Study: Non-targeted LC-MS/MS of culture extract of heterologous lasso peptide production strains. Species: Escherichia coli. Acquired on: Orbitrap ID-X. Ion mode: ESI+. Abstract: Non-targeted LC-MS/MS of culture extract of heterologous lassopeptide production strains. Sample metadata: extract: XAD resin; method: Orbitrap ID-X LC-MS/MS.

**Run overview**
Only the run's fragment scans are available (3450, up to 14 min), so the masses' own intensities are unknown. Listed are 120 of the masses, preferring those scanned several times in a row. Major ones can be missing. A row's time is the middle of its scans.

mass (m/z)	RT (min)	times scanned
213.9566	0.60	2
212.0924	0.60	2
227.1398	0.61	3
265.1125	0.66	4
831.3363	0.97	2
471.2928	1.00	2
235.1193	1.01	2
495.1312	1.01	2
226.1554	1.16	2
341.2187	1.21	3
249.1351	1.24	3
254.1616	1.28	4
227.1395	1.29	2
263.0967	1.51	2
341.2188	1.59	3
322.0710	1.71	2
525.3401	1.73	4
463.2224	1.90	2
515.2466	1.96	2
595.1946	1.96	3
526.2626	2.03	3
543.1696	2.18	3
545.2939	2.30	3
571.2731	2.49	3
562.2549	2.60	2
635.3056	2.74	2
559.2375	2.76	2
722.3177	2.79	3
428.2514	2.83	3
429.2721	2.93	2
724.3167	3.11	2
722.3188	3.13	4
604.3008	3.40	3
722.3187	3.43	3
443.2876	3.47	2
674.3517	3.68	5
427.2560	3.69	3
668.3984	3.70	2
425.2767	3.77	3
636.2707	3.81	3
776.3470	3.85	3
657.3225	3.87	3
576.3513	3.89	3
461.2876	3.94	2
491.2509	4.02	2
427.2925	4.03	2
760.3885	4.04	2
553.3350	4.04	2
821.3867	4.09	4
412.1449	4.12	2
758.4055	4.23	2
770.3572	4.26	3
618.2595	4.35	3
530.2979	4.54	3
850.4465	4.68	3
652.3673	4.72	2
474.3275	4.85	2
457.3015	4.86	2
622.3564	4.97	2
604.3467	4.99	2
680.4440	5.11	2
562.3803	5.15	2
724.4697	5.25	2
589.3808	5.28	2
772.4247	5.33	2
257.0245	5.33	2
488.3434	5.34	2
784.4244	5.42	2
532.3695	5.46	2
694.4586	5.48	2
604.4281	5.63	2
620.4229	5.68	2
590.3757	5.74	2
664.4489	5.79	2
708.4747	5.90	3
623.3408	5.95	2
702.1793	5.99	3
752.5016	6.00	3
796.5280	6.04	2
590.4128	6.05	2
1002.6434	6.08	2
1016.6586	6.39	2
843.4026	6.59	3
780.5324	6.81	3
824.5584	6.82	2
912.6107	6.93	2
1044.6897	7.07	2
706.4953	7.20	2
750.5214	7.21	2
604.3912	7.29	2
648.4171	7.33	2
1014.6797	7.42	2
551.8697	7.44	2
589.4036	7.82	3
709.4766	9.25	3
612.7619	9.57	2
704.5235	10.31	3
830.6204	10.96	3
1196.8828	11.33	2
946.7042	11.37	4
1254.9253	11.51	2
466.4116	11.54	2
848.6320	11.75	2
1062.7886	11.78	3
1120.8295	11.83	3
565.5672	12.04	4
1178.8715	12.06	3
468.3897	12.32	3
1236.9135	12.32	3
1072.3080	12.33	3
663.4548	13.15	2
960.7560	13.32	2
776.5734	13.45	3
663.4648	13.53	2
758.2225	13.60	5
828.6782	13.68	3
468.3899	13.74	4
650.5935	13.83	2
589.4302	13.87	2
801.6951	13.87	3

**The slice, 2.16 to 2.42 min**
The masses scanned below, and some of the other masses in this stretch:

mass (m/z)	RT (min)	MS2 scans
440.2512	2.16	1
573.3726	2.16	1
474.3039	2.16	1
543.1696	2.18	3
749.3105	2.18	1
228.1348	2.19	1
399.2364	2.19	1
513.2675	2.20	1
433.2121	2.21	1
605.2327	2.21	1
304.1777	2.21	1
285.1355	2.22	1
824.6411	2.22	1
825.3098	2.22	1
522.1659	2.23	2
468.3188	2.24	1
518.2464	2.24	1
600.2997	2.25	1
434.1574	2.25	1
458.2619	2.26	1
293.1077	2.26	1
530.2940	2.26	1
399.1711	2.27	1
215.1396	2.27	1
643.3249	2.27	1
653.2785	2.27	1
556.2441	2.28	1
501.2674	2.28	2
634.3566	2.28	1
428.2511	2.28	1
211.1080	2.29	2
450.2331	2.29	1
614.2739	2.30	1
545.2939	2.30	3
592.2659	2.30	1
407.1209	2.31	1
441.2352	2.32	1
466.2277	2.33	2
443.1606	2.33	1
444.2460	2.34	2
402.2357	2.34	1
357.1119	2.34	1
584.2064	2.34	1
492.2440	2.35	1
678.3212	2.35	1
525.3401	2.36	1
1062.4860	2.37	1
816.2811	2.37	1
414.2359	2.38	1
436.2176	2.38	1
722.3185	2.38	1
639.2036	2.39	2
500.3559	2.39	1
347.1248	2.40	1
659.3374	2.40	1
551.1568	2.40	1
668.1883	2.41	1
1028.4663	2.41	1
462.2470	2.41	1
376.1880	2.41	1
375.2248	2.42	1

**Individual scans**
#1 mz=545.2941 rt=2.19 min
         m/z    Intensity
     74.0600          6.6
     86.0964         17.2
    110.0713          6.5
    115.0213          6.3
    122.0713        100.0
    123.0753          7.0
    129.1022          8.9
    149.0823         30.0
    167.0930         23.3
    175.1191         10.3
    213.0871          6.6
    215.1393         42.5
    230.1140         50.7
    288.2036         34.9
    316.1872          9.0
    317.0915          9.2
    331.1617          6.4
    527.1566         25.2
Ion C23H41N6O9+, likely [M+H]+ of C23H40N6O9; structure open. This scan alone may not settle the call.
Peak formulas, by exact mass:
- m/z 74.0600 C3H8NO+
- m/z 86.0964 C5H12N+
- m/z 110.0713 C5H8N3+
- m/z 122.0713 C6H8N3+
- m/z 129.1022 C6H13N2O+
- m/z 149.0823 C7H9N4+
- m/z 167.0930 C7H11N4O+
- m/z 175.1191 C6H15N4O2+
- m/z 213.0871 C9H13N2O4+
- m/z 215.1393 C10H19N2O3+
- m/z 230.1140 C9H16N3O4+
- m/z 288.2036 C12H26N5O3+
- m/z 316.1872 C14H26N3O5+
- m/z 331.1617 C13H23N4O6+

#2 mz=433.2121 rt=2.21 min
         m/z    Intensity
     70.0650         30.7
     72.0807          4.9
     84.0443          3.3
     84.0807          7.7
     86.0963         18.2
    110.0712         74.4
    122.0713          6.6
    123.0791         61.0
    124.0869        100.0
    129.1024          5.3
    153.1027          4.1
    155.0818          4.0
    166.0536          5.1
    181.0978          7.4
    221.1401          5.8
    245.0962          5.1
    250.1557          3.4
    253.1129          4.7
Tentative composition C18H33N4O6S+. This scan alone may not settle the call.
Peak formulas, by exact mass:
- m/z 70.0650 C4H8N+
- m/z 72.0807 C4H10N+
- m/z 84.0807 C5H10N+
- m/z 86.0963 C5H12N+
- m/z 110.0712 C5H8N3+
- m/z 122.0713 C6H8N3+
- m/z 123.0791 C6H9N3+•
- m/z 124.0869 C6H10N3+
- m/z 129.1024 C6H13N2O+
- m/z 153.1027 C8H13N2O+
- m/z 155.0818 C7H11N2O2+
- m/z 166.0536 C5H12NO3S+
- m/z 181.0978 C9H13N2O2+
- m/z 221.1401 C11H17N4O+
- m/z 245.0962 C10H17N2O3S+ (loss of C8H16N2O3)
- m/z 253.1129 C11H17N4OS+ (loss of C7H16O5)

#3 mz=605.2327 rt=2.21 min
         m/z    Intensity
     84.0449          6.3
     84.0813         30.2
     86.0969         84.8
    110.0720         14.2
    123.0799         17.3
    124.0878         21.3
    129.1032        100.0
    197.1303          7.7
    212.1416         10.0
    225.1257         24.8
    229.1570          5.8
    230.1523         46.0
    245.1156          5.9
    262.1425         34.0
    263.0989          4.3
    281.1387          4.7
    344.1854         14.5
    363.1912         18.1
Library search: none. No confident formula. By mass alone: 86.0969 C5H12N+, 84.0813 C5H10N+, 84.0449 C4H6NO+.

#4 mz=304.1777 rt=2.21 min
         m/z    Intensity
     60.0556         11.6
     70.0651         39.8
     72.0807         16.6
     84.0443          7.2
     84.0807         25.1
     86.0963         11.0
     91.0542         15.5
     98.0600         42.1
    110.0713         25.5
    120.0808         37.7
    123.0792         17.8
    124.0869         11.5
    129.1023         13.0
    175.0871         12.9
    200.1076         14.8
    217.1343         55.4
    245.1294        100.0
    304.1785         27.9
[M+H]+ of C15H21N5O2; a weak lead is N=C(N)NCCCC1NC(=O)C(Cc2ccccc2)NC1=O or something close to it. Class: Carboxylic acids and derivatives.
Peak formulas, by exact mass:
- m/z 70.0651 C4H8N+
- m/z 72.0807 C4H10N+
- m/z 84.0443 C4H6NO+
- m/z 84.0807 C5H10N+
- m/z 86.0963 C5H12N+
- m/z 91.0542 C7H7+
- m/z 98.0600 C5H8NO+
- m/z 110.0713 C5H8N3+ (loss of C10H14N2O2)
- m/z 120.0808 C8H10N+ (loss of C7H12N4O2)
- m/z 123.0792 C6H9N3+•
- m/z 124.0869 C6H10N3+ (loss of C9H12N2O2)
- m/z 129.1023 C6H13N2O+ (loss of C9H9N3O)
- m/z 175.0871 C10H11N2O+ (loss of C5H11N3O)
- m/z 200.1076 C13H14NO+ (loss of C2H8N4O)
- m/z 217.1343 C13H17N2O+ (loss of C2H5N3O)
- m/z 245.1294 C14H17N2O2+ (loss of CH5N3)
- m/z 304.1785 precursor

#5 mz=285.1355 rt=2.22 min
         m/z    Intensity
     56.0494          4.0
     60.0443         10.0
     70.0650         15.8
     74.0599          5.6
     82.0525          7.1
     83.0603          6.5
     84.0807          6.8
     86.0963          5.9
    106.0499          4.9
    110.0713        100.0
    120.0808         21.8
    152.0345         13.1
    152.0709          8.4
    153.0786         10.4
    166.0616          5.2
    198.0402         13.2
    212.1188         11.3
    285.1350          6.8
Tentative composition C15H17N4O2+.
Possible structures (probability):
- CYCLO(-HIS-PHE), O=C1NC(Cc2cnc[nH]2)C(=O)NC1Cc1ccccc1 as [M+H]+ 26%
- Phe-his, NC(Cc1ccccc1)C(=O)NC(Cc1cnc[nH]1)C(=O)O as [M+H-H2O]+ 24%
- other 50%
Peak formulas, by exact mass:
- m/z 60.0443 C2H6NO+
- m/z 70.0650 C4H8N+
- m/z 74.0599 C3H8NO+
- m/z 83.0603 C4H7N2+
- m/z 84.0807 C5H10N+
- m/z 86.0963 C5H12N+ (loss of C10H5N3O2)
- m/z 110.0713 C5H8N3+ (loss of C10H9NO2)
- m/z 120.0808 C8H10N+ (loss of C7H7N3O2)
- m/z 152.0709 C8H10NO2+ (loss of C7H7N3)
- m/z 153.0786 C8H11NO2+•
- m/z 166.0616 C7H8N3O2+ (loss of C8H9N)
- m/z 212.1188 C13H14N3+ (loss of C2H3NO2)
- m/z 285.1350 precursor

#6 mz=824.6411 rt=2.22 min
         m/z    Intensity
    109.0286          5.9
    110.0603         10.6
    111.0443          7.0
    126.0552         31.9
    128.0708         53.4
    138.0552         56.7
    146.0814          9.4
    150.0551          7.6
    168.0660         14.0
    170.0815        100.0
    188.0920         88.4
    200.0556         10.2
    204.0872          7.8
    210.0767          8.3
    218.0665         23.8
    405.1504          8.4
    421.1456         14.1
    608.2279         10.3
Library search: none. No confident formula. By mass alone: 170.0815 C8H12NO3+, 168.0660 C8H10NO3+, 146.0814 C6H12NO3+, 138.0552 C7H8NO2+, 128.0708 C6H10NO2+, 126.0552 C6H8NO2+, 111.0443 C6H7O2+, 110.0603 C6H8NO+, 109.0286 C6H5O2+.

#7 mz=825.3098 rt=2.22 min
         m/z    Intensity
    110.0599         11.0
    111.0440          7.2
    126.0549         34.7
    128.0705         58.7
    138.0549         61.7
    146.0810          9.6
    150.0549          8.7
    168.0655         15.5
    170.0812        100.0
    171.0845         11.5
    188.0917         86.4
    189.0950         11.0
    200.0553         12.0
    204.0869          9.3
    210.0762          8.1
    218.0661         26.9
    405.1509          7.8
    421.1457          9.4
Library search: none. No confident formula. By mass alone: 170.0812 C8H12NO3+, 168.0655 C8H10NO3+, 146.0810 C6H12NO3+, 138.0549 C7H8NO2+, 128.0705 C6H10NO2+, 126.0549 C6H8NO2+, 111.0440 C6H7O2+, 110.0599 C6H8NO+.

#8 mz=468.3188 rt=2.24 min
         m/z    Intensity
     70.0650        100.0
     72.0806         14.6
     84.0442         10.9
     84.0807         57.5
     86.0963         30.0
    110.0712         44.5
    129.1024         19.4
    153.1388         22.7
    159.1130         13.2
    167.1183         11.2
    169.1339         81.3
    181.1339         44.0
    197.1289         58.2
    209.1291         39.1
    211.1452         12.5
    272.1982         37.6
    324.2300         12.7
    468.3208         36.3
Tentative composition C23H42N5O5+.
Peak formulas, by exact mass:
- m/z 70.0650 C4H8N+
- m/z 72.0806 C4H10N+
- m/z 84.0442 C4H6NO+
- m/z 84.0807 C5H10N+
- m/z 86.0963 C5H12N+
- m/z 110.0712 C5H8N3+
- m/z 129.1024 C6H13N2O+
- m/z 153.1388 C9H17N2+
- m/z 159.1130 C7H15N2O2+
- m/z 167.1183 C9H15N2O+
- m/z 169.1339 C9H17N2O+
- m/z 181.1339 C10H17N2O+
- m/z 197.1289 C10H17N2O2+
- m/z 209.1291 C11H17N2O2+
- m/z 211.1452 C11H19N2O2+
- m/z 468.3208 precursor

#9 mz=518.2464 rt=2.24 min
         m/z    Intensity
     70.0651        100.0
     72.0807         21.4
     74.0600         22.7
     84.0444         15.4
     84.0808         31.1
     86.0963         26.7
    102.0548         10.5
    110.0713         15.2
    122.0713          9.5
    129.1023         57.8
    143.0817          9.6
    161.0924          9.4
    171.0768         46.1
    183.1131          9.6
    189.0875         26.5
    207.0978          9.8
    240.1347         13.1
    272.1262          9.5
Ion C21H36N5O10+, likely [M+H]+ of C21H35N5O10; structure open. This scan alone may not settle the call.
Possible structures for C21H35N5O10 [M+H]+ (probability):
- CC(C)C(NC(=O)C1CCC(=O)N1)C(=O)NC(C(=O)NC(CO)C(=O)NC(C(=O)O)C(C)O)C(C)O (in silico) 16%
- other 84%
Peak formulas, by exact mass:
- m/z 70.0651 C4H8N+
- m/z 72.0807 C4H10N+
- m/z 74.0600 C3H8NO+
- m/z 84.0444 C4H6NO+
- m/z 84.0808 C5H10N+
- m/z 86.0963 C5H12N+
- m/z 102.0548 C4H8NO2+
- m/z 110.0713 C5H8N3+
- m/z 122.0713 C6H8N3+
- m/z 129.1023 C6H13N2O+
- m/z 143.0817 C6H11N2O2+
- m/z 161.0924 C6H13N2O3+
- m/z 171.0768 C7H11N2O3+
- m/z 183.1131 C9H15N2O2+
- m/z 189.0875 C7H13N2O4+
- m/z 207.0978 C7H15N2O5+
- m/z 240.1347 C11H18N3O3+

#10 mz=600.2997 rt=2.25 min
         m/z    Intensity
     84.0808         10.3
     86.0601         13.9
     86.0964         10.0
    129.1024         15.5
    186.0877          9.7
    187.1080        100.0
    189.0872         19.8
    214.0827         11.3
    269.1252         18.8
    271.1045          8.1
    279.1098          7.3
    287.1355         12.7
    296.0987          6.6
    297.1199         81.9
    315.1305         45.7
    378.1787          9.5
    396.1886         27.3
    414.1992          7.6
Ion C25H42N7O10+, likely [M+H]+ of C25H41N7O10; structure open. This scan alone may not settle the call.
Peak formulas, by exact mass:
- m/z 84.0808 C5H10N+
- m/z 86.0601 C4H8NO+
- m/z 86.0964 C5H12N+
- m/z 129.1024 C6H13N2O+
- m/z 186.0877 C7H12N3O3+
- m/z 187.1080 C8H15N2O3+
- m/z 189.0872 C7H13N2O4+
- m/z 214.0827 C8H12N3O4+
- m/z 269.1252 C11H17N4O4+
- m/z 271.1045 C10H15N4O5+
- m/z 279.1098 C12H15N4O4+
- m/z 287.1355 C11H19N4O5+
- m/z 297.1199 C12H17N4O5+
- m/z 315.1305 C12H19N4O6+
- m/z 396.1886 C17H26N5O6+
- m/z 414.1992 C17H28N5O7+ (loss of C8H14N2O3)

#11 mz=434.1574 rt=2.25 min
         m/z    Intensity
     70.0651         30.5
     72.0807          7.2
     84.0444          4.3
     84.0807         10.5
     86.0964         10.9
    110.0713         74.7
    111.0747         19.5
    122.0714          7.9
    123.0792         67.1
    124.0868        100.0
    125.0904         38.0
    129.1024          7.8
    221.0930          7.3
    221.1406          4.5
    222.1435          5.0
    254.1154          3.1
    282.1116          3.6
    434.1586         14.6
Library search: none. No confident formula. By mass alone: 129.1024 C6H13N2O+, 124.0868 C6H10N3+, 122.0714 C6H8N3+, 110.0713 C5H8N3+, 86.0964 C5H12N+, 84.0807 C5H10N+, 72.0807 C4H10N+, 70.0651 C4H8N+.

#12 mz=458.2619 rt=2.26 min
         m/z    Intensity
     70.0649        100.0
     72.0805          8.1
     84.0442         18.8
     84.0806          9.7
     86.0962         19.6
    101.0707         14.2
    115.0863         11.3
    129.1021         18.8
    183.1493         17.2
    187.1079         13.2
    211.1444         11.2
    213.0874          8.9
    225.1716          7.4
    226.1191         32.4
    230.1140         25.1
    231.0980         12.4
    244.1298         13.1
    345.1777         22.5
Ion C20H36N5O7+, likely [M+H]+ of C20H35N5O7; structure open. Class: Polypeptides.
Peak formulas, by exact mass:
- m/z 70.0649 C4H8N+
- m/z 72.0805 C4H10N+
- m/z 84.0442 C4H6NO+
- m/z 84.0806 C5H10N+
- m/z 86.0962 C5H12N+
- m/z 101.0707 C4H9N2O+
- m/z 115.0863 C5H11N2O+
- m/z 129.1021 C6H13N2O+
- m/z 183.1493 C10H19N2O+
- m/z 187.1079 C8H15N2O3+
- m/z 211.1444 C11H19N2O2+
- m/z 213.0874 C9H13N2O4+
- m/z 225.1716 C11H21N4O+
- m/z 226.1191 C10H16N3O3+
- m/z 230.1140 C9H16N3O4+
- m/z 231.0980 C9H15N2O5+
- m/z 244.1298 C10H18N3O4+
- m/z 345.1777 C14H25N4O6+ (loss of C6H11NO)

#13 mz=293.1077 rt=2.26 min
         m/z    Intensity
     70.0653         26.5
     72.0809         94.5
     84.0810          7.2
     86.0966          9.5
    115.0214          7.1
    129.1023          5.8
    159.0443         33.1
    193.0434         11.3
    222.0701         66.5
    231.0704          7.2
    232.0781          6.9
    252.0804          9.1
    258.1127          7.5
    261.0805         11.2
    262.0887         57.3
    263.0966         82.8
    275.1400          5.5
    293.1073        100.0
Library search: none. Tentative formulas, best first: C13H17N4O2S+, score 0.46. Neutral losses: CH2O to 263.0966, CH4O to 261.0805. By mass alone: 86.0966 C5H12N+, 84.0810 C5H10N+, 72.0809 C4H10N+, 70.0653 C4H8N+.

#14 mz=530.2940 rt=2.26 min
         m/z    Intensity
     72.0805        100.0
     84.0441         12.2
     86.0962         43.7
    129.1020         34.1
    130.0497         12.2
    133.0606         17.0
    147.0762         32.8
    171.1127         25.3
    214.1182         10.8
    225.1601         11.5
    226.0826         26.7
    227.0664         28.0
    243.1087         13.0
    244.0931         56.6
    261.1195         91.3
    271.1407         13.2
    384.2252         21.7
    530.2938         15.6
[M+H]+ of C22H39N7O8; a weak lead is CCC(C)C(N)C(=O)NCC(=O)NC(C(=O)NC(CC(N)=O)C(=O)NC(CCC(N)=O)C(=O)O)C(C)C or something close to it. Class: Polypeptides.
Possible structures for C22H39N7O8 [M+H]+ (probability):
- CCC(C)C(N)C(=O)NCC(=O)NC(C(=O)NC(CC(N)=O)C(=O)NC(CCC(N)=O)C(=O)O)C(C)C 31%
- other 69%
Peak formulas, by exact mass:
- m/z 72.0805 C4H10N+
- m/z 84.0441 C4H6NO+
- m/z 86.0962 C5H12N+
- m/z 129.1020 C6H13N2O+
- m/z 130.0497 C5H8NO3+
- m/z 133.0606 C4H9N2O3+
- m/z 147.0762 C5H11N2O3+
- m/z 171.1127 C8H15N2O2+
- m/z 214.1182 C9H16N3O3+
- m/z 225.1601 C12H21N2O2+
- m/z 226.0826 C9H12N3O4+
- m/z 227.0664 C9H11N2O5+
- m/z 244.0931 C9H14N3O5+
- m/z 261.1195 C9H17N4O5+
- m/z 271.1407 C11H19N4O4+
- m/z 384.2252 C17H30N5O5+ (loss of C5H10N2O3)
- m/z 530.2938 precursor

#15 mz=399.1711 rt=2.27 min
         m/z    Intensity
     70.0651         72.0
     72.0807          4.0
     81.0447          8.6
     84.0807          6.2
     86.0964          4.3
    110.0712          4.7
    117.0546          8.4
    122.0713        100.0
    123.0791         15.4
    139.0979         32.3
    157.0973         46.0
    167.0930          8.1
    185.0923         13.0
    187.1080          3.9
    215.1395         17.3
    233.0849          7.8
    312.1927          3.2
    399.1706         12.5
Tentative composition C17H27N4O5S+. This ion alone may not settle the call.
Peak formulas, by exact mass:
- m/z 70.0651 C4H8N+
- m/z 72.0807 C4H10N+
- m/z 81.0447 C4H5N2+
- m/z 84.0807 C5H10N+
- m/z 86.0964 C5H12N+
- m/z 110.0712 C5H8N3+
- m/z 117.0546 C5H9O3+
- m/z 122.0713 C6H8N3+
- m/z 123.0791 C6H9N3+•
- m/z 139.0979 C6H11N4+
- m/z 157.0973 C7H13N2O2+
- m/z 167.0930 C7H11N4O+
- m/z 185.0923 C8H13N2O3+
- m/z 215.1395 C10H19N2O3+ (loss of C7H8N2O2S)
- m/z 399.1706 precursor

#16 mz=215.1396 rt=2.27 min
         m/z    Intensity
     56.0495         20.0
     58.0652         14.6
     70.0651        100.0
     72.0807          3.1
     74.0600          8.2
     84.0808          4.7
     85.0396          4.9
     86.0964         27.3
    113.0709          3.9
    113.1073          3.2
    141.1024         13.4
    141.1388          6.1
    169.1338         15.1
The ion is C10H19N2O3+. Class: Carboxylic acids and derivatives.
Peak formulas, by exact mass:
- m/z 56.0495 C3H6N+ (loss of C7H13NO3)
- m/z 58.0652 C3H8N+ (loss of C7H11NO3)
- m/z 70.0651 C4H8N+ (loss of C6H11NO3)
- m/z 74.0600 C3H8NO+ (loss of C7H11NO2)
- m/z 84.0808 C5H10N+ (loss of C5H9NO3)
- m/z 85.0396 C3H5N2O+ (loss of C7H14O2)
- m/z 86.0964 C5H12N+ (loss of C5H7NO3)
- m/z 141.1024 C7H13N2O+ (loss of C3H6O2)
- m/z 141.1388 C8H17N2+ (loss of C2H2O3)
- m/z 169.1338 C9H17N2O+ (loss of CH2O2)

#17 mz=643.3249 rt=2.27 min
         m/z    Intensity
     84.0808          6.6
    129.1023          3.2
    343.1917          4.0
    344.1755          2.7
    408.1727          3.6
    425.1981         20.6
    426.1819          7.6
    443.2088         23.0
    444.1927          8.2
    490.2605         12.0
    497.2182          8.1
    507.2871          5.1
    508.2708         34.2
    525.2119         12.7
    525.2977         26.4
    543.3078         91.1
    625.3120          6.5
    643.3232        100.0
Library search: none. No confident formula. By mass alone: 84.0808 C5H10N+.

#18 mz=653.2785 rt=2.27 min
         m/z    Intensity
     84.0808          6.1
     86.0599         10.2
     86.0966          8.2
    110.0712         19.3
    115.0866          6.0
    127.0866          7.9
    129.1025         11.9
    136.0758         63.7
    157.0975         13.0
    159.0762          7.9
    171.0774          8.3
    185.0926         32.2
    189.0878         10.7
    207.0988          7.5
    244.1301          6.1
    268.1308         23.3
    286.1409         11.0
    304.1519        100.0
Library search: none. No confident formula. By mass alone: 159.0762 C6H11N2O3+, 157.0975 C7H13N2O2+, 136.0758 C8H10NO+, 129.1025 C6H13N2O+, 127.0866 C6H11N2O+, 115.0866 C5H11N2O+, 110.0712 C5H8N3+, 86.0966 C5H12N+, 86.0599 C4H8NO+, 84.0808 C5H10N+.

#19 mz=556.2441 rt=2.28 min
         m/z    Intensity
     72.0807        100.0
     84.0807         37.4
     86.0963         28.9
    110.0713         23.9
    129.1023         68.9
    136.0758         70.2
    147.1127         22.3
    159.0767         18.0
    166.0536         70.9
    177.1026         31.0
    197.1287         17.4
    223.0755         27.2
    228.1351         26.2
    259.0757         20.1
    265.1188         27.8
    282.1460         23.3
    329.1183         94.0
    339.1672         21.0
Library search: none. No confident formula. By mass alone: 159.0767 C6H11N2O3+, 147.1127 C6H15N2O2+, 136.0758 C8H10NO+, 129.1023 C6H13N2O+, 110.0713 C5H8N3+, 86.0963 C5H12N+, 84.0807 C5H10N+, 72.0807 C4H10N+.

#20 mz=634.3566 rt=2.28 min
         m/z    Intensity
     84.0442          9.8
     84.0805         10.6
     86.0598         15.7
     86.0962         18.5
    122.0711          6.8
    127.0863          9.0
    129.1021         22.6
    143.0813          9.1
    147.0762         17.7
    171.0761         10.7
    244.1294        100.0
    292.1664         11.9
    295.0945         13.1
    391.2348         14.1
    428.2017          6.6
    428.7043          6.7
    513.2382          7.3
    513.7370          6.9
Ion C30H48N7O8+, likely [M+H]+ of C30H47N7O8; structure open. Class: Carboxylic acids and derivatives.
Possible structures for C30H47N7O8 [M+H]+ (probability):
- CC(C)C(NC(=O)C(CCCCN)NC(=O)C(N)Cc1ccc(O)cc1)C(=O)N1CCCC1C(=O)NC(CCC(N)=O)C(=O)O (in silico) 21%
- CC(C)C(NC(=O)C(Cc1ccc(O)cc1)NC(=O)C(N)CCCCN)C(=O)N1CCCC1C(=O)NC(CCC(N)=O)C(=O)O (in silico) 4%
- other 75%
Peak formulas, by exact mass:
- m/z 84.0442 C4H6NO+
- m/z 84.0805 C5H10N+
- m/z 86.0598 C4H8NO+
- m/z 86.0962 C5H12N+
- m/z 122.0711 C6H8N3+
- m/z 127.0863 C6H11N2O+
- m/z 129.1021 C6H13N2O+
- m/z 143.0813 C6H11N2O2+
- m/z 147.0762 C5H11N2O3+
- m/z 171.0761 C7H11N2O3+
- m/z 244.1294 C10H18N3O4+
- m/z 292.1664 C15H22N3O3+
- m/z 295.0945 C14H11N6O2+
- m/z 391.2348 C20H31N4O4+

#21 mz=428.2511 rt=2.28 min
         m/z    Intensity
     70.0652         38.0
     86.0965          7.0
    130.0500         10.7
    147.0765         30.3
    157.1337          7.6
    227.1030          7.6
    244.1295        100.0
Ion C19H34N5O6+, likely [M+H]+ of C19H33N5O6; structure open. Class: Polypeptides.
Possible structures for C19H33N5O6 [M+H]+ (probability):
- CCC(C)C(NC(=O)C(C)N)C(=O)N1CCCC1C(=O)NC(CCC(N)=O)C(=O)O (in silico) 10%
- CC(C)CC(NC(=O)C(C)N)C(=O)N1CCCC1C(=O)NC(CCC(N)=O)C(=O)O (in silico) 7%
- other 83%
Peak formulas, by exact mass:
- m/z 70.0652 C4H8N+
- m/z 86.0965 C5H12N+
- m/z 130.0500 C5H8NO3+
- m/z 147.0765 C5H11N2O3+
- m/z 157.1337 C8H17N2O+
- m/z 227.1030 C10H15N2O4+
- m/z 244.1295 C10H18N3O4+ (loss of C9H16N2O2)

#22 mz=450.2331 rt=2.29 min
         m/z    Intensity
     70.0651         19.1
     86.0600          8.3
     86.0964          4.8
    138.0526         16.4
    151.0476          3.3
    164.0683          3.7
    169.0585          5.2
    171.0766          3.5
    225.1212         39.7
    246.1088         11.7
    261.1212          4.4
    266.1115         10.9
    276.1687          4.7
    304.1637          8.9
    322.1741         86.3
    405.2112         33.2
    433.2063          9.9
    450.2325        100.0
Comes out with scan 21, and together they fit one molecule, C19H33N5O6, as [M+H]+ there and [M+Na]+ here. That would make the ion C19H33N5NaO6+.
Possible structures for C19H33N5O6 [M+Na]+ (probability):
- CC(C)CC(NC(=O)C(C)N)C(=O)N1CCCC1C(=O)NC(CCC(N)=O)C(=O)O (in silico) 14%
- CCC(C)C(NC(=O)C(C)N)C(=O)N1CCCC1C(=O)NC(CCC(N)=O)C(=O)O (in silico) 5%
- other 81%
Peak formulas, by exact mass:
- m/z 70.0651 C4H8N+
- m/z 86.0600 C4H8NO+
- m/z 86.0964 C5H12N+
- m/z 138.0526 C5H9NNaO2+
- m/z 164.0683 C7H11NNaO2+
- m/z 169.0585 C5H10N2NaO3+
- m/z 171.0766 C7H11N2O3+
- m/z 225.1212 C9H18N2NaO3+
- m/z 246.1088 C9H16N3O5+
- m/z 261.1212 C12H18N2NaO3+ (loss of C7H15N3O3)
- m/z 266.1115 C10H17N3NaO4+ (loss of C9H16N2O2)
- m/z 276.1687 C13H23N3NaO2+ (loss of C6H10N2O4)
- m/z 304.1637 C14H23N3NaO3+ (loss of C5H10N2O3)
- m/z 322.1741 C14H25N3NaO4+ (loss of C5H8N2O2)
- m/z 405.2112 C18H30N4NaO5+ (loss of CH3NO)
- m/z 433.2063 C19H30N4NaO6+ (loss of NH3)
- m/z 450.2325 precursor

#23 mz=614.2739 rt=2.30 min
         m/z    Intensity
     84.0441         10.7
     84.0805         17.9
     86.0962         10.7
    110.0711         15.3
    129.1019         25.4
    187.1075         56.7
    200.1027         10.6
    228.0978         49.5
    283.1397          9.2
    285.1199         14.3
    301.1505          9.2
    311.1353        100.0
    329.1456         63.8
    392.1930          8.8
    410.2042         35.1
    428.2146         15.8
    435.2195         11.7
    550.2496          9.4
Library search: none. No confident formula. By mass alone: 110.0711 C5H8N3+, 86.0962 C5H12N+, 84.0805 C5H10N+, 84.0441 C4H6NO+.

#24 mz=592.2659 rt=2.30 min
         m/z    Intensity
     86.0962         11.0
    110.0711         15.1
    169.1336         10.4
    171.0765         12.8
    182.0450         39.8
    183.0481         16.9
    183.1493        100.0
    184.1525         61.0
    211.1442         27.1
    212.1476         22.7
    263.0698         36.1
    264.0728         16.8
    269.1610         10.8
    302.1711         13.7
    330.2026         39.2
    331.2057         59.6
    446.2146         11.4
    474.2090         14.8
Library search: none. No confident formula. By mass alone: 171.0765 C7H11N2O3+, 169.1336 C9H17N2O+, 110.0711 C5H8N3+, 86.0962 C5H12N+.

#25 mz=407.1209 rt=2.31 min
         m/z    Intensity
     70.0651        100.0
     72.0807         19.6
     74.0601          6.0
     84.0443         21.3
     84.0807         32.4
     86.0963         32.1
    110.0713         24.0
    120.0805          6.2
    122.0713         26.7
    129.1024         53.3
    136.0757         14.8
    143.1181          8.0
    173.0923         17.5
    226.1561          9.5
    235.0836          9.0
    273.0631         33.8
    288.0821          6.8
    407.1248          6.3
Ion C17H19N4O8+, likely [M+H]+ of C17H18N4O8; structure open. This scan alone may not settle the call.
Peak formulas, by exact mass:
- m/z 70.0651 C4H8N+
- m/z 72.0807 C4H10N+
- m/z 74.0601 C3H8NO+
- m/z 84.0443 C4H6NO+
- m/z 84.0807 C5H10N+
- m/z 86.0963 C5H12N+
- m/z 110.0713 C5H8N3+
- m/z 120.0805 C8H10N+
- m/z 122.0713 C6H8N3+
- m/z 129.1024 C6H13N2O+
- m/z 136.0757 C8H10NO+
- m/z 173.0923 C7H13N2O3+
- m/z 235.0836 C10H11N4O3+ (loss of C7H8O5)
- m/z 288.0821 C10H14N3O7+ (loss of C7H5NO)
- m/z 407.1248 precursor

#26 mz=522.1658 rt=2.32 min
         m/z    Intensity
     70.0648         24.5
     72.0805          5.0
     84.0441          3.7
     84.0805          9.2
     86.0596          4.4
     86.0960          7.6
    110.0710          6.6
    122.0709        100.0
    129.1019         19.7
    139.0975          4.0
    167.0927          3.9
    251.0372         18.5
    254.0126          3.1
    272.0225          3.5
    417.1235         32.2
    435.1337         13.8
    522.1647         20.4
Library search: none. No confident formula. By mass alone: 122.0709 C6H8N3+, 110.0710 C5H8N3+, 86.0960 C5H12N+, 84.0805 C5H10N+, 70.0648 C4H8N+.

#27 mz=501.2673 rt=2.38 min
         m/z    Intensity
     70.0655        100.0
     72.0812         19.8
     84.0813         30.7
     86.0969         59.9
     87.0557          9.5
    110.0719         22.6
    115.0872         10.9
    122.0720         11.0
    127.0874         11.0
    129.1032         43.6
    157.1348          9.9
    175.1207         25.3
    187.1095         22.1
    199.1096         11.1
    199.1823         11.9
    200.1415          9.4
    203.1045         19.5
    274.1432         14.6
Ion C21H37N6O8+, likely [M+H]+ of C21H36N6O8; structure open. This scan alone may not settle the call.
Peak formulas, by exact mass:
- m/z 70.0655 C4H8N+
- m/z 72.0812 C4H10N+
- m/z 84.0813 C5H10N+
- m/z 86.0969 C5H12N+
- m/z 87.0557 C3H7N2O+
- m/z 110.0719 C5H8N3+
- m/z 115.0872 C5H11N2O+
- m/z 122.0720 C6H8N3+
- m/z 127.0874 C6H11N2O+
- m/z 129.1032 C6H13N2O+
- m/z 199.1096 C12H13N3+•
- m/z 203.1045 C9H11N6+
- m/z 274.1432 C16H20NO3+

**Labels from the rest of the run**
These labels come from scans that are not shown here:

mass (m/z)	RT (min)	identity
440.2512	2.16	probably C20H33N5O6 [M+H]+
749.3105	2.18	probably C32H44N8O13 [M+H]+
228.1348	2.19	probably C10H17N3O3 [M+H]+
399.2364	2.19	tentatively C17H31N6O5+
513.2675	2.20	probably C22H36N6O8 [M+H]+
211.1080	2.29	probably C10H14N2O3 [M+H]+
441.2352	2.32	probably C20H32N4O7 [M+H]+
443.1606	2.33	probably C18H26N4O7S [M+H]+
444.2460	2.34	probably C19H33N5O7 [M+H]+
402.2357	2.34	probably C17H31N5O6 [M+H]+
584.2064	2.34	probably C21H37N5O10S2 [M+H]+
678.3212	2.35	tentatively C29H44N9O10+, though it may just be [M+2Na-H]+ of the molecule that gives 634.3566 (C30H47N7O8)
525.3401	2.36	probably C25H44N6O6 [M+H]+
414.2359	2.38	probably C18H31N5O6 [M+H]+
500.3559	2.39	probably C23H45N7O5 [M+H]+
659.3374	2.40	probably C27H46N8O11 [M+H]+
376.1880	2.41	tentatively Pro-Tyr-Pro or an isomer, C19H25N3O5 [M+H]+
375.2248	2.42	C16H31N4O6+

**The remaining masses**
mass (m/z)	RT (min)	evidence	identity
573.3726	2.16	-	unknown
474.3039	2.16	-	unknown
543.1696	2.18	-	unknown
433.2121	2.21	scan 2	tentatively C18H33N4O6S+
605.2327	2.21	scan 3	unknown
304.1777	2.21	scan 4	tentatively N=C(N)NCCCC1NC(=O)C(Cc2ccccc2)NC1=O or an isomer, C15H21N5O2 [M+H]+
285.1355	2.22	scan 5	tentatively C15H17N4O2+
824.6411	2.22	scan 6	unknown
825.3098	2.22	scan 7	unknown
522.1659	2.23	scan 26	unknown
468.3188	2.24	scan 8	tentatively C23H42N5O5+
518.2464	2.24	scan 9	probably C21H35N5O10 [M+H]+
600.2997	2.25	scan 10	probably C25H41N7O10 [M+H]+
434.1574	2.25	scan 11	unknown
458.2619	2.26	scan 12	probably C20H35N5O7 [M+H]+
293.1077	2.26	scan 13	unknown
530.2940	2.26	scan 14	tentatively CCC(C)C(N)C(=O)NCC(=O)NC(C(=O)NC(CC(N)=O)C(=O)NC(CCC(N)=O)C(=O)O)C(C)C or an isomer, C22H39N7O8 [M+H]+
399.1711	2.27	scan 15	tentatively C17H27N4O5S+
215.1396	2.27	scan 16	C10H19N2O3+
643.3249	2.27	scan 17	unknown
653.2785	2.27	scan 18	unknown
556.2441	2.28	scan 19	unknown
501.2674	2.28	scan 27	probably C21H36N6O8 [M+H]+
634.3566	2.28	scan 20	probably C30H47N7O8 [M+H]+
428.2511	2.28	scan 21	probably C19H33N5O6 [M+H]+
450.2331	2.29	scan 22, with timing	probably [M+Na]+ of the molecule that gives 428.2511 (C19H33N5O6)
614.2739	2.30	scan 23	unknown
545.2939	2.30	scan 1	probably C23H40N6O9 [M+H]+
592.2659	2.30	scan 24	unknown
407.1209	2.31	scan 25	probably C17H18N4O8 [M+H]+
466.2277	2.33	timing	probably [M+Na]+ of the molecule that gives 444.2460 (C19H33N5O7)
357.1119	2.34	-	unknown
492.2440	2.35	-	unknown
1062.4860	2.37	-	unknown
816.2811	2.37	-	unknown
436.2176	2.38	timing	probably [M+Na]+ of the molecule that gives 414.2359 (C18H31N5O6)
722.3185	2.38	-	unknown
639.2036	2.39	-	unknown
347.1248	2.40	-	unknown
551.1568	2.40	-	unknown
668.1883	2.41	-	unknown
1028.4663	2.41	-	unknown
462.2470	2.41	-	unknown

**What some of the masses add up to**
- At 2.28 min, 2 masses probably come from one molecule, C19H33N5O6: 428.2511 [M+H]+ and 450.2331 [M+Na]+.
- At 2.34 min, 2 masses probably come from one molecule, C19H33N5O7: 444.2460 [M+H]+ and 466.2277 [M+Na]+.
- At 2.38 min, 2 masses probably come from one molecule, C18H31N5O6: 414.2359 [M+H]+ and 436.2176 [M+Na]+.